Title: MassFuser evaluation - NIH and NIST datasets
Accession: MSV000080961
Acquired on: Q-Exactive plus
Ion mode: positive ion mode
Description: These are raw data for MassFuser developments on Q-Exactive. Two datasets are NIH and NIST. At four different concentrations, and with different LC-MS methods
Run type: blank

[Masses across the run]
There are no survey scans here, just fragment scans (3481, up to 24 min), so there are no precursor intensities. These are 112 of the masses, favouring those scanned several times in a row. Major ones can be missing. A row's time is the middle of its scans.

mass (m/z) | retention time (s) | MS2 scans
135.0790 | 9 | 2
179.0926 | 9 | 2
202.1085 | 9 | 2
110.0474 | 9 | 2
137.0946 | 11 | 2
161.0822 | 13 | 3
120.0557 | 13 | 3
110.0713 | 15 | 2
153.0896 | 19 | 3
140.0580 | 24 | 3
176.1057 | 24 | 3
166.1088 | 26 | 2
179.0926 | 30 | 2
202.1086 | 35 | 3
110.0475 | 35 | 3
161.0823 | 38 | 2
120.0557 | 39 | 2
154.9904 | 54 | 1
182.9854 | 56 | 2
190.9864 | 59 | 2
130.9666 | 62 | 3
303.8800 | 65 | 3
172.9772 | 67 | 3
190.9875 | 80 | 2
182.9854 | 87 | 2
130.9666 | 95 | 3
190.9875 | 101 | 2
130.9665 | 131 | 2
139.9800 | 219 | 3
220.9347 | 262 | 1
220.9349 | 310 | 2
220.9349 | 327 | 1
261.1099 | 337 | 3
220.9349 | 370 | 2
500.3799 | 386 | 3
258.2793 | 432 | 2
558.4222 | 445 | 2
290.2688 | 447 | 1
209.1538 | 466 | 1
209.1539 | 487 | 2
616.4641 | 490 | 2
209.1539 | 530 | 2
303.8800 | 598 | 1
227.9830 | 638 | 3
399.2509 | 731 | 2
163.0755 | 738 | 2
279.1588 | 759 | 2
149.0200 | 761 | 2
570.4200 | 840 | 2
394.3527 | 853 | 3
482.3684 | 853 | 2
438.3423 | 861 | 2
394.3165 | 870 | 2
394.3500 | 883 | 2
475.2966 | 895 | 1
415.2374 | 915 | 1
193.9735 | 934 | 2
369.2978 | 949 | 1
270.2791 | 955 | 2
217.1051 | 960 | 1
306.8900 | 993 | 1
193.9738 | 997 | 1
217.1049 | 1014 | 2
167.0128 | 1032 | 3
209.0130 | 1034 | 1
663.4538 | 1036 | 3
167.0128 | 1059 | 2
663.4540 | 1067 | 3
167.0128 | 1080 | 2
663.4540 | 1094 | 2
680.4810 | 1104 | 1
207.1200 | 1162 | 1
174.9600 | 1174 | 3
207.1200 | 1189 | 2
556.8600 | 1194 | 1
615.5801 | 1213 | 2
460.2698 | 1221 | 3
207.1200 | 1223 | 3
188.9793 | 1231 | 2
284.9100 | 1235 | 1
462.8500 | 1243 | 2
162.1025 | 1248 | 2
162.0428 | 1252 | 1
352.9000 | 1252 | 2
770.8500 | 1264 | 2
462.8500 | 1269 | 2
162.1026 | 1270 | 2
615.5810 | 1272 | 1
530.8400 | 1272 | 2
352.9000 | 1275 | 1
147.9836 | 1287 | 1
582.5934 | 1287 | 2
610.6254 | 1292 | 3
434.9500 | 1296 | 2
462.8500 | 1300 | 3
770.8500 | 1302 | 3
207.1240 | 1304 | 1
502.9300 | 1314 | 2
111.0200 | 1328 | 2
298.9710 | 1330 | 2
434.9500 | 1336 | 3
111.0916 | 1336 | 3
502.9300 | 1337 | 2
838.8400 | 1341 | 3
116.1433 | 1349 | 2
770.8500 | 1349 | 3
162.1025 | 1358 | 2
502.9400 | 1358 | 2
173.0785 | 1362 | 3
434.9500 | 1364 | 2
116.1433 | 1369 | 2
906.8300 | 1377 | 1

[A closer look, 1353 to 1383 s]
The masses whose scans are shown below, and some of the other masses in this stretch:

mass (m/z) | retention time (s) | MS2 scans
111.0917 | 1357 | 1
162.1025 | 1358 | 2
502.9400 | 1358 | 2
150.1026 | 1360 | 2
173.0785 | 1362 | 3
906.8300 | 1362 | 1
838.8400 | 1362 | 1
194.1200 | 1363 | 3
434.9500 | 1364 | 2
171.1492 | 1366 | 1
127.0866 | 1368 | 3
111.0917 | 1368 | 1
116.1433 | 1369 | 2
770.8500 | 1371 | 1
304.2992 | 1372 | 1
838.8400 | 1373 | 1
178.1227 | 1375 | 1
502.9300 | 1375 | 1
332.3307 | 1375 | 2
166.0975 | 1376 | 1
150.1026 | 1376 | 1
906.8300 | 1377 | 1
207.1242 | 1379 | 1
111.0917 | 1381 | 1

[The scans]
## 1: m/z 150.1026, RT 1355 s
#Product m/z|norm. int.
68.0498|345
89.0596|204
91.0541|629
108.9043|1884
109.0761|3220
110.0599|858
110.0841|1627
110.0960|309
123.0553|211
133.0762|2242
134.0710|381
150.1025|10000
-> Composition C8H12N3+; not identified further.
Assigned peaks: 150.1025 precursor; 134.0710 C7H8N3+ (loss of CH4); 133.0762 C8H9N2+ (loss of NH3); 110.0960 C7H12N+ (loss of CN2); 109.0761 C6H9N2+ (loss of C2H3N); 91.0541 C7H7+ (loss of CH5N3); 68.0498 C4H6N+ (loss of C4H6N2)

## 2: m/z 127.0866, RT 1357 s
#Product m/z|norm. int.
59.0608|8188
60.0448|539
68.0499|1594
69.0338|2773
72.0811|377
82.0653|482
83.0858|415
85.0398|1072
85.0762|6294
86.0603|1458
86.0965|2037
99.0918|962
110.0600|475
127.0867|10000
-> Composition C6H11N2O+; not identified further.
Assigned peaks: 127.0867 precursor; 110.0600 C6H8NO+ (loss of NH3); 99.0918 C5H11N2+ (loss of CO); 86.0603 C4H8NO+ (loss of C2H3N); 85.0762 C4H9N2+ (loss of C2H2O); 85.0398 C3H5N2O+ (loss of C3H6); 82.0653 C5H8N+ (loss of CH3NO); 72.0811 C4H10N+ (loss of C2HNO); 69.0338 C4H5O+ (loss of C2H6N2); 68.0499 C4H6N+ (loss of C2H5NO); 60.0448 C2H6NO+ (loss of C4H5N); 59.0608 C2H7N2+ (loss of C4H4O)

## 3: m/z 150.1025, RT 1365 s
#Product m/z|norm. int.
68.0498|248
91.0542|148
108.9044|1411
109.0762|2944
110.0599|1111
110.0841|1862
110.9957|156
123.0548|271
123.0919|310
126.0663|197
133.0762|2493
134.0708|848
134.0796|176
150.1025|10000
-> Composition C8H12N3+; not identified further.
Assigned peaks: 150.1025 precursor; 134.0708 C7H8N3+ (loss of CH4); 133.0762 C8H9N2+ (loss of NH3); 123.0919 C7H11N2+ (loss of HCN); 109.0762 C6H9N2+ (loss of C2H3N); 91.0542 C7H7+ (loss of CH5N3); 68.0498 C4H6N+ (loss of C4H6N2)

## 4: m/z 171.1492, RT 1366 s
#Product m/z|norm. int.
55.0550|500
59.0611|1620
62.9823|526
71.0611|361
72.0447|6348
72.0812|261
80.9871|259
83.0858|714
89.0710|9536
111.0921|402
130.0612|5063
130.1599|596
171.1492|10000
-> Ion C9H19N2O+, likely [M+H]+ of C9H18N2O; structure open.
Assigned peaks: 171.1492 precursor; 111.0921 C6H11N2+ (loss of C3H8O); 89.0710 C3H9N2O+ (loss of C6H10); 83.0858 C6H11+ (loss of C3H8N2O); 72.0447 C3H6NO+ (loss of C6H13N); 59.0611 C2H7N2+; 55.0550 C4H7+

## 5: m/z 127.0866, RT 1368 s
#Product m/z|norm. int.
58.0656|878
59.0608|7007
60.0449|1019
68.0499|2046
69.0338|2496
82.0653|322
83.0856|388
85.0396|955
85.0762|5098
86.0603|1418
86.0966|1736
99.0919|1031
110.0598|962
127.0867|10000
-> Composition C6H11N2O+; not identified further.
Assigned peaks: 127.0867 precursor; 110.0598 C6H8NO+ (loss of NH3); 99.0919 C5H11N2+ (loss of CO); 86.0603 C4H8NO+ (loss of C2H3N); 85.0762 C4H9N2+ (loss of C2H2O); 85.0396 C3H5N2O+ (loss of C3H6); 82.0653 C5H8N+ (loss of CH3NO); 69.0338 C4H5O+ (loss of C2H6N2); 68.0499 C4H6N+ (loss of C2H5NO); 60.0449 C2H6NO+ (loss of C4H5N); 59.0608 C2H7N2+ (loss of C4H4O); 58.0656 C3H8N+ (loss of C3H3NO)

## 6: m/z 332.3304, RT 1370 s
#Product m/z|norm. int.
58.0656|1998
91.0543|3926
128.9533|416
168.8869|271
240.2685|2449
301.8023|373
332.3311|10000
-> [M]+ of C23H42N: Benzyl-dimethyl-tetradecylammonium, CCCCCCCCCCCCCC[N+](C)(C)Cc1ccccc1, or an isomer much like it.
Assigned peaks: 332.3311 precursor; 240.2685 C16H34N+ (loss of C7H8); 91.0543 C7H7+; 58.0656 C3H8N+

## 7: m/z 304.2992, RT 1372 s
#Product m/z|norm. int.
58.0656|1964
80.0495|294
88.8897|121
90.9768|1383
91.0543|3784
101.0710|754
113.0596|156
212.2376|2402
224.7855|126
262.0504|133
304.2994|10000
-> [M]+ of C21H38N: Benzododecinium, CCCCCCCCCCCC[N+](C)(C)Cc1ccccc1, or an isomer much like it. Likely class: Benzene and substituted derivatives.
Assigned peaks: 304.2994 precursor; 212.2376 C14H30N+ (loss of C7H8); 91.0543 C7H7+; 80.0495 C5H6N+; 58.0656 C3H8N+

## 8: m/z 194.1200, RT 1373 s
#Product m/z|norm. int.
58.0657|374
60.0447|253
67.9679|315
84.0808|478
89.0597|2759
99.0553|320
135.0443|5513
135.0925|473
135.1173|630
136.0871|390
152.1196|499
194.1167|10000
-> Composition C11H16NO2+; not identified further.
Assigned peaks: 194.1167 precursor; 135.1173 C10H15+ (loss of CHNO2); 135.0443 C8H7O2+ (loss of C3H9N); 84.0808 C5H10N+; 60.0447 C2H6NO+; 58.0657 C3H8N+

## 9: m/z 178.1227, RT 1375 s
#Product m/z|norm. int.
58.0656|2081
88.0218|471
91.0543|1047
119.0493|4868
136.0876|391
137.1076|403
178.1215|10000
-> Composition C11H16NO+; not identified further.
Ranked candidates for C11H16NO [M]+: (3-formylphenyl)methyl-trimethylazanium, C[N+](C)(C)Cc1cccc(C=O)c1: 34%; (2-formylphenyl)methyl-trimethylazanium, C[N+](C)(C)Cc1ccccc1C=O: 27%; trimethyl(phenacyl)azanium, C[N+](C)(C)CC(=O)c1ccccc1: 16%; (4-formylphenyl)methyl-trimethylazanium, C[N+](C)(C)Cc1ccc(C=O)cc1: 4%; none of these: 19%
Assigned peaks: 178.1215 precursor; 119.0493 C8H7O+ (loss of C3H9N); 91.0543 C7H7+ (loss of C4H9NO); 58.0656 C3H8N+

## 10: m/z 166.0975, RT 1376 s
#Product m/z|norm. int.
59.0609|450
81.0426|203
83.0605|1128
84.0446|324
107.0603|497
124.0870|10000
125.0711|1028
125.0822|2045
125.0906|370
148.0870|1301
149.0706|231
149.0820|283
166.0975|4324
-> Composition C8H12N3O+; not identified further.
Assigned peaks: 166.0975 precursor; 148.0870 C8H10N3+ (loss of H2O); 125.0711 C6H9N2O+ (loss of C2H3N); 124.0870 C6H10N3+ (loss of C2H2O); 107.0603 C6H7N2+ (loss of C2H5NO); 83.0605 C4H7N2+ (loss of C4H5NO); 59.0609 C2H7N2+

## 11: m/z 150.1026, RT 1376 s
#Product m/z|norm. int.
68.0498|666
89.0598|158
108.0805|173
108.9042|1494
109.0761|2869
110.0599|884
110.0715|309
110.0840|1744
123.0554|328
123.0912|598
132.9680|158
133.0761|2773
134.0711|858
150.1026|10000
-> Composition C8H12N3+; not identified further.
Assigned peaks: 150.1026 precursor; 134.0711 C7H8N3+ (loss of CH4); 133.0761 C8H9N2+ (loss of NH3); 123.0912 C7H11N2+ (loss of HCN); 110.0715 C5H8N3+ (loss of C3H4); 109.0761 C6H9N2+ (loss of C2H3N); 108.0805 C7H10N+ (loss of CH2N2); 68.0498 C4H6N+ (loss of C4H6N2)

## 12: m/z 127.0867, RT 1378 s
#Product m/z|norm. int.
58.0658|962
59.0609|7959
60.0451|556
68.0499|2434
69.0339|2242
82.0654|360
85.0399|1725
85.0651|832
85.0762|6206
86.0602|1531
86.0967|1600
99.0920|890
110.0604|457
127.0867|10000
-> Composition C6H11N2O+; not identified further.
Assigned peaks: 127.0867 precursor; 110.0604 C6H8NO+ (loss of NH3); 99.0920 C5H11N2+ (loss of CO); 86.0602 C4H8NO+ (loss of C2H3N); 85.0762 C4H9N2+ (loss of C2H2O); 85.0651 C5H9O+ (loss of CH2N2); 85.0399 C3H5N2O+ (loss of C3H6); 82.0654 C5H8N+ (loss of CH3NO); 69.0339 C4H5O+ (loss of C2H6N2); 68.0499 C4H6N+ (loss of C2H5NO); 60.0451 C2H6NO+ (loss of C4H5N); 59.0609 C2H7N2+ (loss of C4H4O); 58.0658 C3H8N+ (loss of C3H3NO)

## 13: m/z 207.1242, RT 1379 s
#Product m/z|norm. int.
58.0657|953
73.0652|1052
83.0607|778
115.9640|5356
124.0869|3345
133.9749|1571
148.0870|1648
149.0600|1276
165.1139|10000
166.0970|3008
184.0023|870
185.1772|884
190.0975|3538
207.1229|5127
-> Composition C10H15N4O+; not identified further.
Assigned peaks: 207.1229 precursor; 190.0975 C10H12N3O+ (loss of NH3); 166.0970 C8H12N3O+ (loss of C2H3N); 165.1139 C8H13N4+ (loss of C2H2O); 148.0870 C8H10N3+ (loss of C2H5NO); 124.0869 C6H10N3+ (loss of C4H5NO); 83.0607 C4H7N2+; 73.0652 C4H9O+; 58.0657 C3H8N+

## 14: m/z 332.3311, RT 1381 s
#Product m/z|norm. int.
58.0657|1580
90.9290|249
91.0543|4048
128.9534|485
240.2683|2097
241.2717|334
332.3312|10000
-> [M]+ of C23H42N: Benzyl-dimethyl-tetradecylammonium, CCCCCCCCCCCCCC[N+](C)(C)Cc1ccccc1, or an isomer much like it.
Assigned peaks: 332.3312 precursor; 240.2683 C16H34N+ (loss of C7H8); 91.0543 C7H7+; 58.0657 C3H8N+

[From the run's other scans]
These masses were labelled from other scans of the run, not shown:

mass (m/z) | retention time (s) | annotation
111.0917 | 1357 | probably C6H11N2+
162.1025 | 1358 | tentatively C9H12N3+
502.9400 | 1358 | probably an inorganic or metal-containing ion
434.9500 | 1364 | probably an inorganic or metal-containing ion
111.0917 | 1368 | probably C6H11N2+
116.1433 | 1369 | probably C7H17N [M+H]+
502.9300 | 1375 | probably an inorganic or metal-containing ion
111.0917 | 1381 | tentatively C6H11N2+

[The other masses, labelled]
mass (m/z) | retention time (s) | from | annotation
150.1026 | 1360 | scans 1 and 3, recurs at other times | C8H12N3+ (perhaps background, or a peak's tail)
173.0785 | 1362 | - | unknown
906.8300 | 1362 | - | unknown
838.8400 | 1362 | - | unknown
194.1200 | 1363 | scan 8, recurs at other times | C11H16NO2+ (perhaps background, or a peak's tail)
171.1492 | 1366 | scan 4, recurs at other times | probably C9H18N2O [M+H]+ (perhaps background, or a peak's tail)
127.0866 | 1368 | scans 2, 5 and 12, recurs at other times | C6H11N2O+ (perhaps background, or a peak's tail)
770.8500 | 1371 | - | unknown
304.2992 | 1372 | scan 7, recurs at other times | Benzododecinium or an isomer, C21H38N [M]+, usually a lab contaminant (perhaps background, or a peak's tail)
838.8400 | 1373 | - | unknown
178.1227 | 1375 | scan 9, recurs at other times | C11H16NO+ (perhaps background, or a peak's tail)
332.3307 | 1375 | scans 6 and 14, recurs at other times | Benzyl-dimethyl-tetradecylammonium or an isomer, C23H42N [M]+, usually a lab contaminant (perhaps background, or a peak's tail)
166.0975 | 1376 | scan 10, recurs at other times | C8H12N3O+ (perhaps background, or a peak's tail)
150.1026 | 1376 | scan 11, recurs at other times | C8H12N3+ (perhaps background, or a peak's tail)
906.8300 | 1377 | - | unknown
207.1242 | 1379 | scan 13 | C10H15N4O+